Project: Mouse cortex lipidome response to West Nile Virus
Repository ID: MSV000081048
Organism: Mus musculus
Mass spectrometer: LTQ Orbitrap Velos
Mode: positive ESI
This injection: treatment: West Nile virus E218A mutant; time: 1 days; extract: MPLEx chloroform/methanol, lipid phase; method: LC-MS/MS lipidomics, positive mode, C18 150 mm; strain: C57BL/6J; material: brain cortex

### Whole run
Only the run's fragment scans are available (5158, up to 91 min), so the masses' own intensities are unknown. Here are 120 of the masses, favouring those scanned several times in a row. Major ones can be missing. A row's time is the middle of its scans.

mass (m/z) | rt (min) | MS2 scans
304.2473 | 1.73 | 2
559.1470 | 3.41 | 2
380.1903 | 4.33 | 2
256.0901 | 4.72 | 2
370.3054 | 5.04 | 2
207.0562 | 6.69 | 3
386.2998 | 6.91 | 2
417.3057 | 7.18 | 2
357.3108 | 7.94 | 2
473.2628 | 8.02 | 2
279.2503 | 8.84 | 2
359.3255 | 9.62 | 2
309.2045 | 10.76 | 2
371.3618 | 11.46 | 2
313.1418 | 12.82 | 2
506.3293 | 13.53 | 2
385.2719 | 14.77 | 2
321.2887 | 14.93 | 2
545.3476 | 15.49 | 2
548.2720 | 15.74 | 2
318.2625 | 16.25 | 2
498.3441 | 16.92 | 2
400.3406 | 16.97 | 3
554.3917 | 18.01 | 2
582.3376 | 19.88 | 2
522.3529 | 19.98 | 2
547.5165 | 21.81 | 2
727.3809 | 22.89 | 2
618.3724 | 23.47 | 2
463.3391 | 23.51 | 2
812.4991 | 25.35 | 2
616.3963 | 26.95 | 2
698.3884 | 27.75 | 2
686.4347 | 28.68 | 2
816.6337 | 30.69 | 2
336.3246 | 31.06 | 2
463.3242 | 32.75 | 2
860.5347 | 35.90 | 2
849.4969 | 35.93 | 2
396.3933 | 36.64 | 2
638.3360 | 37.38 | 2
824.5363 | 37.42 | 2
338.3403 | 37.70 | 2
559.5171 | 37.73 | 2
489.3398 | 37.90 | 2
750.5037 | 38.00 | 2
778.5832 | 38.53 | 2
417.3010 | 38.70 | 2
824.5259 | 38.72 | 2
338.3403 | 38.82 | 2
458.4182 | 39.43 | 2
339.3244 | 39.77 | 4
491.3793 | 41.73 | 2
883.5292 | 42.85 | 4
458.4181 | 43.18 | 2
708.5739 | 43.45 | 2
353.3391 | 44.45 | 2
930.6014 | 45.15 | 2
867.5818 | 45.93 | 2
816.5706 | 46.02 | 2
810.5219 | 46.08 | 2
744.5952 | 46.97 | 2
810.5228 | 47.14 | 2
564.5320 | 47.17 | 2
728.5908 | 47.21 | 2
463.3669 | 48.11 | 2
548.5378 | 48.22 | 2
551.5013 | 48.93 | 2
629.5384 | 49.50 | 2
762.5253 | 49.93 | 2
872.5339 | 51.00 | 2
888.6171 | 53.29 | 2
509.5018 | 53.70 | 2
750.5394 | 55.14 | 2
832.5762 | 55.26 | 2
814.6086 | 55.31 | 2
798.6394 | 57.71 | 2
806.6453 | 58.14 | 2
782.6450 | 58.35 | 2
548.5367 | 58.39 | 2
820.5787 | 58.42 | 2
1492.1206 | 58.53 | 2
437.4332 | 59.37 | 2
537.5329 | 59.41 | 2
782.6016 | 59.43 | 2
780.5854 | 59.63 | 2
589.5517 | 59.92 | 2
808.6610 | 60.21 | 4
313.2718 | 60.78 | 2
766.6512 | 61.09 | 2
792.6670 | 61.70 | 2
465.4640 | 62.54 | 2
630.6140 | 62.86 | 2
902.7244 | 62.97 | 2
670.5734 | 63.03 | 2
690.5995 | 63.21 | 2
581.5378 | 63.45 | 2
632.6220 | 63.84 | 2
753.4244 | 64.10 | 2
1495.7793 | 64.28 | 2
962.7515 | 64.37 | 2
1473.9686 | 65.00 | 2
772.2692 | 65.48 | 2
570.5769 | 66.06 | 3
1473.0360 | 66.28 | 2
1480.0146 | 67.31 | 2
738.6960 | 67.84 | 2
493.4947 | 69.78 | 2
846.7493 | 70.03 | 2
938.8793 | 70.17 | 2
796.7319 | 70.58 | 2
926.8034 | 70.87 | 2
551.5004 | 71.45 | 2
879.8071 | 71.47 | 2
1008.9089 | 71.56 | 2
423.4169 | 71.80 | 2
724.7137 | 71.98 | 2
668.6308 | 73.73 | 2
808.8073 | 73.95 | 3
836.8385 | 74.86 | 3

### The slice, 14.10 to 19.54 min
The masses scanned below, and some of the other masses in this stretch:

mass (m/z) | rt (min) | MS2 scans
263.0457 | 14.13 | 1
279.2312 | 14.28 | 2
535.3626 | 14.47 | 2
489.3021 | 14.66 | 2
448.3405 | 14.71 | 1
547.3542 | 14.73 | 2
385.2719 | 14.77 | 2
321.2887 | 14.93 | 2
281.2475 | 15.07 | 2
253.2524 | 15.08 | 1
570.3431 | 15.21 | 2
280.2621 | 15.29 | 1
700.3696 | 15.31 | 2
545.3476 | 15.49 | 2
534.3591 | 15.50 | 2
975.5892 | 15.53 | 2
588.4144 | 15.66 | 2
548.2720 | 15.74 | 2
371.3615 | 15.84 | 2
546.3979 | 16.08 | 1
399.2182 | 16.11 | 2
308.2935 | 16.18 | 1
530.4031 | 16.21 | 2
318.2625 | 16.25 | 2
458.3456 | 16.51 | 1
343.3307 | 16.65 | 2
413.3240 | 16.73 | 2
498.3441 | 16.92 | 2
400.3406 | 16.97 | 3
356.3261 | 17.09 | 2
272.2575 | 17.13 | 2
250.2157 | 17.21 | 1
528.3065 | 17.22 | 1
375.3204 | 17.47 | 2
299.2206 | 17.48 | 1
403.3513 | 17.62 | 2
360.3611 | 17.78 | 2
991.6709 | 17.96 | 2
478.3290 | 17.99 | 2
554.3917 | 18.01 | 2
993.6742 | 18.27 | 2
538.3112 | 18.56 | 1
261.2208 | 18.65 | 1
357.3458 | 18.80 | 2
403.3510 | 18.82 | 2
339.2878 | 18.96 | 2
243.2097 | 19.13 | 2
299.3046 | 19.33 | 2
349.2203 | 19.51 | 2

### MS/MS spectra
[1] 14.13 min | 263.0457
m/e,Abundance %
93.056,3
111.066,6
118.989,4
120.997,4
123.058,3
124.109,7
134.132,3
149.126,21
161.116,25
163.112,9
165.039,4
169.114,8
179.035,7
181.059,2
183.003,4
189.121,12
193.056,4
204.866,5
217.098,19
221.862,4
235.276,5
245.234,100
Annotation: No confident formula. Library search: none.

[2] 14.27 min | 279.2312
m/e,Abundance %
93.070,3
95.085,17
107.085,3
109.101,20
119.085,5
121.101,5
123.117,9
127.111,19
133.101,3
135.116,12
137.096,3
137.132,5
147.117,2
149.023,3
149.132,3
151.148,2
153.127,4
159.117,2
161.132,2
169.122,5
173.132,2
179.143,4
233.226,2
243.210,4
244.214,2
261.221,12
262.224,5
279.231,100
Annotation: The ion is C18H31O2+. Class: Fatty Acyls.
Peaks: m/z 279.231 C18H31O2+ precursor | m/z 261.221 C18H29O+ (loss of H2O) | m/z 243.210 C18H27+ (loss of 2 H2O) | m/z 233.226 C17H29+ (loss of CH2O2) | m/z 179.143 C12H19O+ (loss of C6H12O) | m/z 169.122 C10H17O2+ (loss of C8H14) | m/z 161.132 C12H17+ (loss of C6H14O2) | m/z 153.127 C10H17O+ (loss of C8H14O) | m/z 151.148 C11H19+ (loss of C7H12O2) | m/z 149.132 C11H17+ (loss of C7H14O2) | m/z 147.117 C11H15+ (loss of C7H16O2) | m/z 137.132 C10H17+ (loss of C8H14O2) | m/z 137.096 C9H13O+ (loss of C9H18O) | m/z 135.116 C10H15+ (loss of C8H16O2) | m/z 133.101 C10H13+ (loss of C8H18O2) | m/z 127.111 C8H15O+ (loss of C10H16O) | m/z 123.117 C9H15+ (loss of C9H16O2) | m/z 121.101 C9H13+ (loss of C9H18O2) | m/z 119.085 C9H11+ (loss of C9H20O2) | m/z 109.101 C8H13+ (loss of C10H18O2) | m/z 107.085 C8H11+ (loss of C10H20O2) | m/z 95.085 C7H11+ (loss of C11H20O2) | m/z 93.070 C7H9+ (loss of C11H22O2)

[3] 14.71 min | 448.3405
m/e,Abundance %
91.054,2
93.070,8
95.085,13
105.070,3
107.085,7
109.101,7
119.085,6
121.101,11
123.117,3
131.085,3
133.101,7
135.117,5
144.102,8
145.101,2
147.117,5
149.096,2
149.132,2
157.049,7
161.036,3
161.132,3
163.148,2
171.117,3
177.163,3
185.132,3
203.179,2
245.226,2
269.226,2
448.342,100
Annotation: The ion is C27H46NO4+.
Peaks: m/z 448.342 C27H46NO4+ precursor | m/z 269.226 C20H29+ (loss of C7H17NO4) | m/z 245.226 C18H29+ | m/z 203.179 C15H23+ | m/z 185.132 C14H17+ | m/z 177.163 C13H21+ | m/z 171.117 C13H15+ | m/z 163.148 C12H19+ | m/z 161.132 C12H17+ | m/z 157.049 C7H9O4+ | m/z 149.132 C11H17+ | m/z 149.096 C10H13O+ | m/z 147.117 C11H15+ | m/z 145.101 C11H13+ | m/z 144.102 C7H14NO2+ | m/z 135.117 C10H15+ | m/z 133.101 C10H13+ | m/z 131.085 C10H11+ | m/z 123.117 C9H15+ | m/z 121.101 C9H13+ | m/z 119.085 C9H11+ | m/z 109.101 C8H13+ | m/z 107.085 C8H11+ | m/z 105.070 C8H9+ | m/z 95.085 C7H11+ | m/z 93.070 C7H9+ | m/z 91.054 C7H7+

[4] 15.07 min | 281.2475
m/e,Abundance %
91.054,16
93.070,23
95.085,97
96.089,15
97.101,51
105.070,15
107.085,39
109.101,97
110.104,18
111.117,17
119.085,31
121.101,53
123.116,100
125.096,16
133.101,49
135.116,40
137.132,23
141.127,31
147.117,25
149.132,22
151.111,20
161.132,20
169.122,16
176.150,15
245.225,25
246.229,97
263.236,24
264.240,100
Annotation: The ion is C18H33O2+.
Peaks: m/z 263.236 C18H31O+ (loss of H2O) | m/z 245.225 C18H29+ (loss of 2 H2O) | m/z 169.122 C10H17O2+ (loss of C8H16) | m/z 151.111 C10H15O+ (loss of C8H18O) | m/z 149.132 C11H17+ (loss of C7H16O2) | m/z 147.117 C11H15+ | m/z 141.127 C9H17O+ (loss of C9H16O) | m/z 137.132 C10H17+ (loss of C8H16O2) | m/z 135.116 C10H15+ (loss of C8H18O2) | m/z 133.101 C10H13+ | m/z 125.096 C8H13O+ (loss of C10H20O) | m/z 123.116 C9H15+ (loss of C9H18O2) | m/z 121.101 C9H13+ (loss of C9H20O2) | m/z 119.085 C9H11+ | m/z 111.117 C8H15+ (loss of C10H18O2) | m/z 109.101 C8H13+ (loss of C10H20O2) | m/z 107.085 C8H11+ (loss of C10H22O2) | m/z 105.070 C8H9+ | m/z 97.101 C7H13+ (loss of C11H20O2) | m/z 95.085 C7H11+ (loss of C11H22O2) | m/z 93.070 C7H9+ (loss of C11H24O2) | m/z 91.054 C7H7+

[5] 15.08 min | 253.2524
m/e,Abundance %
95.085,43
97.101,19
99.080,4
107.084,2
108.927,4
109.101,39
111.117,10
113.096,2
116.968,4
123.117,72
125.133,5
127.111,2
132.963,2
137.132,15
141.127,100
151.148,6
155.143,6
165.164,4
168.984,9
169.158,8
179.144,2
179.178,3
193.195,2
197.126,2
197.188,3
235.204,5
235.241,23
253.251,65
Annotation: The ion is C17H33O+.
Peaks: m/z 253.251 C17H33O+ precursor | m/z 235.241 C17H31+ (loss of H2O) | m/z 169.158 C11H21O+ (loss of C6H12) | m/z 155.143 C10H19O+ (loss of C7H14) | m/z 151.148 C11H19+ (loss of C6H14O) | m/z 141.127 C9H17O+ (loss of C8H16) | m/z 137.132 C10H17+ (loss of C7H16O) | m/z 125.133 C9H17+ (loss of C8H16O) | m/z 123.117 C9H15+ (loss of C8H18O) | m/z 111.117 C8H15+ (loss of C9H18O) | m/z 109.101 C8H13+ (loss of C9H20O) | m/z 97.101 C7H13+ (loss of C10H20O) | m/z 95.085 C7H11+ (loss of C10H22O)

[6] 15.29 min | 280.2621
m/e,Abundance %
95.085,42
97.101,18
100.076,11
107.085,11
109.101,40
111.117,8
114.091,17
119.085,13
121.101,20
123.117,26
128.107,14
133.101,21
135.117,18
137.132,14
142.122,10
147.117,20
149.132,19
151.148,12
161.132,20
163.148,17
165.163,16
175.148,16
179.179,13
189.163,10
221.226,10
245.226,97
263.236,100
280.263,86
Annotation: C18H34NO+; most likely C18H33NO as [M+H]+. No structure assigned.
Peaks: m/z 280.263 C18H34NO+ precursor | m/z 263.236 C18H31O+ (loss of NH3) | m/z 245.226 C18H29+ (loss of H2O + NH3) | m/z 221.226 C16H29+ (loss of C2H5NO) | m/z 179.179 C13H23+ (loss of C5H11NO) | m/z 165.163 C12H21+ (loss of C6H13NO) | m/z 163.148 C12H19+ (loss of C6H15NO) | m/z 151.148 C11H19+ (loss of C7H15NO) | m/z 149.132 C11H17+ (loss of C7H17NO) | m/z 147.117 C11H15+ | m/z 142.122 C8H16NO+ (loss of C10H18) | m/z 137.132 C10H17+ (loss of C8H17NO) | m/z 135.117 C10H15+ (loss of C8H19NO) | m/z 133.101 C10H13+ | m/z 128.107 C7H14NO+ (loss of C11H20) | m/z 123.117 C9H15+ (loss of C9H19NO) | m/z 121.101 C9H13+ (loss of C9H21NO) | m/z 119.085 C9H11+ | m/z 114.091 C6H12NO+ (loss of C12H22) | m/z 111.117 C8H15+ (loss of C10H19NO) | m/z 109.101 C8H13+ (loss of C10H21NO) | m/z 107.085 C8H11+ (loss of C10H23NO) | m/z 100.076 C5H10NO+ (loss of C13H24) | m/z 97.101 C7H13+ (loss of C11H21NO) | m/z 95.085 C7H11+ (loss of C11H23NO)

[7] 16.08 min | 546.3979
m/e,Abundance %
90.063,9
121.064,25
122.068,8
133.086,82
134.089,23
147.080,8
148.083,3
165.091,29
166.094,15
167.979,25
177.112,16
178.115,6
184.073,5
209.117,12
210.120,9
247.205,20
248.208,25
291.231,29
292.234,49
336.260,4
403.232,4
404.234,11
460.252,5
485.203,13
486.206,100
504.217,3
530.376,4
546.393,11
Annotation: C29H56NO8+; most likely C29H52O8 as [M+NH4]+. No structure assigned. Much of the strong signal is not assigned to this ion.

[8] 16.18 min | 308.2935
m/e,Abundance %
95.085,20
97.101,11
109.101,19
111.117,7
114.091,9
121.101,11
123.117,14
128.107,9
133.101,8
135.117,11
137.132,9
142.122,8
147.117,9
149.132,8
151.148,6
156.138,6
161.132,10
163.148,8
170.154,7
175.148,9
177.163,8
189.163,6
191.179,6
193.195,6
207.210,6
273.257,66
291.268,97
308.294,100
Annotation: The ion is C20H38NO+.
Peaks: m/z 308.294 C20H38NO+ precursor | m/z 291.268 C20H35O+ (loss of NH3) | m/z 273.257 C20H33+ (loss of H2O + NH3) | m/z 207.210 C15H27+ (loss of C5H11NO) | m/z 193.195 C14H25+ (loss of C6H13NO) | m/z 191.179 C14H23+ (loss of C6H15NO) | m/z 177.163 C13H21+ (loss of C7H17NO) | m/z 170.154 C10H20NO+ (loss of C10H18) | m/z 163.148 C12H19+ (loss of C8H19NO) | m/z 161.132 C12H17+ | m/z 156.138 C9H18NO+ (loss of C11H20) | m/z 151.148 C11H19+ (loss of C9H19NO) | m/z 149.132 C11H17+ (loss of C9H21NO) | m/z 147.117 C11H15+ | m/z 142.122 C8H16NO+ (loss of C12H22) | m/z 137.132 C10H17+ (loss of C10H21NO) | m/z 135.117 C10H15+ (loss of C10H23NO) | m/z 133.101 C10H13+ | m/z 128.107 C7H14NO+ (loss of C13H24) | m/z 123.117 C9H15+ (loss of C11H23NO) | m/z 121.101 C9H13+ (loss of C11H25NO) | m/z 114.091 C6H12NO+ (loss of C14H26) | m/z 111.117 C8H15+ (loss of C12H23NO) | m/z 109.101 C8H13+ (loss of C12H25NO) | m/z 97.101 C7H13+ | m/z 95.085 C7H11+

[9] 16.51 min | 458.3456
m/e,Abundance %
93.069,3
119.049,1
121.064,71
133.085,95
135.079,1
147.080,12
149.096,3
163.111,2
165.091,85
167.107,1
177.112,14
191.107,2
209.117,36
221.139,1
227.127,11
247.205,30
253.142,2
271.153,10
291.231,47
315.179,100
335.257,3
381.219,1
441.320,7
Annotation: C25H48NO6+; most likely C25H44O6 as [M+NH4]+. No structure assigned. Class: Benzene and substituted derivatives.
Peaks: m/z 441.320 C25H45O6+ (loss of NH3) | m/z 315.179 C16H27O6+ (loss of C9H21N) | m/z 271.153 C14H23O5+ (loss of C11H25NO) | m/z 247.205 C17H27O+ | m/z 227.127 C12H19O4+ | m/z 209.117 C12H17O3+ | m/z 165.091 C10H13O2+ | m/z 147.080 C10H11O+ | m/z 121.064 C8H9O+
Possible structures for C25H44O6 [M+NH4]+ (probability): CCCCCCC(C)(C)c1ccc(OCCOCCOCCOCCOCCO)cc1 0.43 | CCCCCCCCCc1ccc(OCCOCCOCCOCCOCCO)cc1 0.11 | CCCCCC(C)(CC)c1ccc(OCCOCCOCCOCCOCCO)cc1 0.04 | CCC(C)CCC(CC)c1ccc(OCCOCCOCCOCCOCCO)cc1 0.04 | not listed 0.38

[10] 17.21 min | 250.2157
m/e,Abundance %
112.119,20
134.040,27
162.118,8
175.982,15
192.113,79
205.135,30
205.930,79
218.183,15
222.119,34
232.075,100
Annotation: Ion formula probably C16H28NO+. This scan alone may not settle the call.

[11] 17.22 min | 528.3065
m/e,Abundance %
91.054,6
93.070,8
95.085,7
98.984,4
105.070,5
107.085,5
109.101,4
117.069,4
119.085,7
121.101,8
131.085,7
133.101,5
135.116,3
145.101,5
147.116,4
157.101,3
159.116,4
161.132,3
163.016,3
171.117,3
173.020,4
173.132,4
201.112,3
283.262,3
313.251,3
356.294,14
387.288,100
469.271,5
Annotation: LPE 22:5, C27H46NO7P, [M+H]+; lysophosphatidylethanolamine by its class-specific fragments.
Peaks: m/z 469.271 C25H42O6P+ (loss of C2H5NO) | m/z 387.288 C25H39O3+ (loss of C2H8NO4P) | m/z 356.294 C24H38NO+ (loss of C3H9O6P) | m/z 159.116 C12H15+ | m/z 147.116 C11H15+ | m/z 145.101 C11H13+ | m/z 133.101 C10H13+ | m/z 131.085 C10H11+ | m/z 121.101 C9H13+ | m/z 119.085 C9H11+ | m/z 117.069 C9H9+ | m/z 109.101 C8H13+ | m/z 107.085 C8H11+ | m/z 105.070 C8H9+ | m/z 98.984 H4O4P+ | m/z 95.085 C7H11+ | m/z 93.070 C7H9+ | m/z 91.054 C7H7+

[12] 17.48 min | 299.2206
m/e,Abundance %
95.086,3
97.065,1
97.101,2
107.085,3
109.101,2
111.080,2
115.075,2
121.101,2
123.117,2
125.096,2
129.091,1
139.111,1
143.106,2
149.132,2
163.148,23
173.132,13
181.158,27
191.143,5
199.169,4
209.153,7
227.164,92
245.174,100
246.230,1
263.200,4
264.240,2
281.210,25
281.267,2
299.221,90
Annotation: C17H31O4+; most likely C17H30O4 as [M+H]+. No structure assigned.
Peaks: m/z 299.221 C17H31O4+ precursor | m/z 281.210 C17H29O3+ (loss of H2O) | m/z 245.174 C13H25O4+ (loss of C4H6) | m/z 227.164 C13H23O3+ (loss of C4H8O) | m/z 209.153 C13H21O2+ (loss of C4H10O2) | m/z 181.158 C12H21O+ (loss of C5H10O3) | m/z 163.148 C12H19+ (loss of C5H12O4)
Possible structures for C17H30O4 [M+H]+ (probability): 1,6-dioxacyclononadecane-7,19-dione, O=C1CCCCCCCCCCCC(=O)OCCCCO1 0.29 | 3-methyl-1,5-dioxacyclooctadecane-6,18-dione, CC1COC(=O)CCCCCCCCCCCC(=O)OC1 0.20 | not listed 0.51

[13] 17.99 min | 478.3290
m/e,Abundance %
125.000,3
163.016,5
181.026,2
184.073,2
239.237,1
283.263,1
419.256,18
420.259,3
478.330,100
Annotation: The ion is C24H49NO6P+. Class: Glycerophospholipids.
Peaks: m/z 478.330 C24H49NO6P+ precursor | m/z 419.256 C21H40O6P+ (loss of C3H9N) | m/z 239.237 C16H31O+ | m/z 184.073 C5H15NO4P+ | m/z 181.026 C5H10O5P+ | m/z 163.016 C5H8O4P+ | m/z 125.000 C2H6O4P+

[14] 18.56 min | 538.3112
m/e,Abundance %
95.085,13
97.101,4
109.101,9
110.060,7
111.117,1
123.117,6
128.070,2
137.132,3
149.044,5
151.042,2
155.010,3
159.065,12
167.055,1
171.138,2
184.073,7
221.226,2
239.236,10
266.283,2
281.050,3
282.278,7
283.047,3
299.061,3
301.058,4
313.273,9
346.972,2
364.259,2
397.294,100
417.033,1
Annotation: The ion is C25H49NO9P+. Class: Glycerophospholipids.
Peaks: m/z 397.294 C23H41O5+ (loss of C2H8NO4P) | m/z 313.273 C19H37O3+ | m/z 282.278 C18H36NO+ | m/z 239.236 C16H31O+ | m/z 184.073 C5H15NO4P+ | m/z 159.065 C7H11O4+ | m/z 149.044 C5H9O5+ | m/z 123.117 C9H15+ | m/z 110.060 C6H8NO+ | m/z 109.101 C8H13+ | m/z 95.085 C7H11+

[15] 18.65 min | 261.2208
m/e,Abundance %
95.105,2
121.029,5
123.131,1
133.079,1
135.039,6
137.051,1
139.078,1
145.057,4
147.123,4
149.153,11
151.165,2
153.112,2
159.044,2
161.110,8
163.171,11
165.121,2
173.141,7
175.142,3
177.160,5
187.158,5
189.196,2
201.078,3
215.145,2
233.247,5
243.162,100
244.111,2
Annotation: Ion formula probably C18H29O+. This scan alone may not settle the call. Much of the strong signal is not assigned to this ion.

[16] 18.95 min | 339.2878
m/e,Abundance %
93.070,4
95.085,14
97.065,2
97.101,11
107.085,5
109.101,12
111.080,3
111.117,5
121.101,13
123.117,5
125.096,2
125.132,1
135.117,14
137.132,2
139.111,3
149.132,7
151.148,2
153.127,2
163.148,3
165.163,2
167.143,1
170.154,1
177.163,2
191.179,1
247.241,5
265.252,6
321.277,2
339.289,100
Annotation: The ion is C21H39O3+.
Peaks: m/z 339.289 C21H39O3+ precursor | m/z 321.277 C21H37O2+ (loss of H2O) | m/z 265.252 C18H33O+ (loss of C3H6O2) | m/z 247.241 C18H31+ (loss of C3H8O3) | m/z 191.179 C14H23+ (loss of C7H16O3) | m/z 177.163 C13H21+ (loss of C8H18O3) | m/z 167.143 C11H19O+ (loss of C10H20O2) | m/z 165.163 C12H21+ (loss of C9H18O3) | m/z 163.148 C12H19+ (loss of C9H20O3) | m/z 153.127 C10H17O+ (loss of C11H22O2) | m/z 151.148 C11H19+ (loss of C10H20O3) | m/z 149.132 C11H17+ (loss of C10H22O3) | m/z 139.111 C9H15O+ | m/z 137.132 C10H17+ | m/z 135.117 C10H15+ | m/z 125.132 C9H17+ | m/z 125.096 C8H13O+ | m/z 123.117 C9H15+ | m/z 121.101 C9H13+ | m/z 111.117 C8H15+ | m/z 111.080 C7H11O+ | m/z 109.101 C8H13+ | m/z 107.085 C8H11+ | m/z 97.101 C7H13+ | m/z 97.065 C6H9O+ | m/z 95.085 C7H11+ | m/z 93.070 C7H9+

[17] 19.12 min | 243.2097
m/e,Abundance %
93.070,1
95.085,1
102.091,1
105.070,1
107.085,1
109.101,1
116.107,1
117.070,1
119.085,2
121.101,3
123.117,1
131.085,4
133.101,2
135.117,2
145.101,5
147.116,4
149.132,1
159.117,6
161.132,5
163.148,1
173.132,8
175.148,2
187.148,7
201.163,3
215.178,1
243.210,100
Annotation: The ion is C18H27+.
Peaks: m/z 243.210 C18H27+ precursor | m/z 215.178 C16H23+ (loss of C2H4) | m/z 201.163 C15H21+ (loss of C3H6) | m/z 187.148 C14H19+ (loss of C4H8) | m/z 175.148 C13H19+ (loss of C5H8) | m/z 173.132 C13H17+ (loss of C5H10) | m/z 163.148 C12H19+ (loss of C6H8) | m/z 161.132 C12H17+ (loss of C6H10) | m/z 159.117 C12H15+ (loss of C6H12) | m/z 149.132 C11H17+ (loss of C7H10) | m/z 147.116 C11H15+ (loss of C7H12) | m/z 145.101 C11H13+ (loss of C7H14) | m/z 135.117 C10H15+ (loss of C8H12) | m/z 133.101 C10H13+ (loss of C8H14) | m/z 131.085 C10H11+ (loss of C8H16) | m/z 123.117 C9H15+ (loss of C9H12) | m/z 121.101 C9H13+ (loss of C9H14) | m/z 119.085 C9H11+ (loss of C9H16) | m/z 117.070 C9H9+ (loss of C9H18) | m/z 109.101 C8H13+ (loss of C10H14) | m/z 107.085 C8H11+ (loss of C10H16) | m/z 105.070 C8H9+ (loss of C10H18) | m/z 95.085 C7H11+ (loss of C11H16) | m/z 93.070 C7H9+ (loss of C11H18)
Possible structures (probability): CC(=CCO)C1=CC2=C(CCCC1)CCCC2(C)C as [M+H-H2O]+ 0.06 | CC1=CCC2(O)C(C)(C)C3CC1C2(C)CC3=C(C)C as [M+H-H2O]+ 0.04 | C=C1C=C2CCC3CCCC2(C3C)C2C1C2(C)C as [M+H]+ 0.03 | not listed 0.87

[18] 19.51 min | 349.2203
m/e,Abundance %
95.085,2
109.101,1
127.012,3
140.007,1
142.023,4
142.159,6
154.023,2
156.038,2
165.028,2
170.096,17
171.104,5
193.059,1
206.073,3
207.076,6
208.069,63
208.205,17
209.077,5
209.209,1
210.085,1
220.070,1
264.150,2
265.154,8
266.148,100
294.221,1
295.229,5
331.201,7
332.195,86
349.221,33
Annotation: Losses from the precursor: NH3 to 332.195. Small ions: 142.159 C9H20N+. Ranked ion formulas (unconfirmed): C16H30N4NaO3+, score 0.09. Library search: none.

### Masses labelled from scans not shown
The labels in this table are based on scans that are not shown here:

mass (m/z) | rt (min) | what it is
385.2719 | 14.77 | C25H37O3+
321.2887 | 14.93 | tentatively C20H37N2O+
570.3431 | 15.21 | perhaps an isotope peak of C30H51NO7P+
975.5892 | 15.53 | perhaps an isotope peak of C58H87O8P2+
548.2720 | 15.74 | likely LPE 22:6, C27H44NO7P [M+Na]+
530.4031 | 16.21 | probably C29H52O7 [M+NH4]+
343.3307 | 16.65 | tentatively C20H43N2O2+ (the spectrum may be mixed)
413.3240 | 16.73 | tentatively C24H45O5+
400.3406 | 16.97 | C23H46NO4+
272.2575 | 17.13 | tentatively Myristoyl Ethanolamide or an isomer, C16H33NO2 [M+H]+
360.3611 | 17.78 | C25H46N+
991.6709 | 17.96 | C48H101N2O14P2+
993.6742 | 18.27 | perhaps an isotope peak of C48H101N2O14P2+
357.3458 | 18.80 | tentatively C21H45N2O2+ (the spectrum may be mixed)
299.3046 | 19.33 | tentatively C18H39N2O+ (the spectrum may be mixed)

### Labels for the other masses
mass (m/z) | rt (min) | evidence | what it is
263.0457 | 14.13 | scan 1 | not assigned
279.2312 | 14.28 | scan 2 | C18H31O2+
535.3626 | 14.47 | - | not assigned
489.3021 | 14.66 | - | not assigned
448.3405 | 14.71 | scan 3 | C27H46NO4+
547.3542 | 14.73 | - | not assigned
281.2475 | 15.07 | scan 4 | C18H33O2+
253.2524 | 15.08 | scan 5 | C17H33O+
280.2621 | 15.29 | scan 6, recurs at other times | probably C18H33NO [M+H]+ (perhaps background, or a peak's tail)
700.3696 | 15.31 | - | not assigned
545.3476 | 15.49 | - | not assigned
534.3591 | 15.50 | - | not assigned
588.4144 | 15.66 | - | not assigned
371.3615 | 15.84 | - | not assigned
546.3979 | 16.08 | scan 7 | probably C29H52O8 [M+NH4]+ (the spectrum may be mixed)
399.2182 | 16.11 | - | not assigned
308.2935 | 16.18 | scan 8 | C20H38NO+
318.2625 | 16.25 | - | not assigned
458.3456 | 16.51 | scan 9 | probably C25H44O6 [M+NH4]+
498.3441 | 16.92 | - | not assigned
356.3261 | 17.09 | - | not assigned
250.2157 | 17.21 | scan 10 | tentatively C16H28NO+
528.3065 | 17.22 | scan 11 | LPE 22:5, C27H46NO7P [M+H]+
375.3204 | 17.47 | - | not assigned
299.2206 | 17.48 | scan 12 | probably C17H30O4 [M+H]+
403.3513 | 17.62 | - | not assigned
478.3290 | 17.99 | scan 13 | C24H49NO6P+
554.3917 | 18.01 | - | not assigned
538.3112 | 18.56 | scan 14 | C25H49NO9P+
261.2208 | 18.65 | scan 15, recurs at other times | tentatively C18H29O+ (the spectrum may be mixed) (perhaps background, or a peak's tail)
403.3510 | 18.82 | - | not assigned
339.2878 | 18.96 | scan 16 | C21H39O3+
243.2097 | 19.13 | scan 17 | C18H27+
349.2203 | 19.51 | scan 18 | not assigned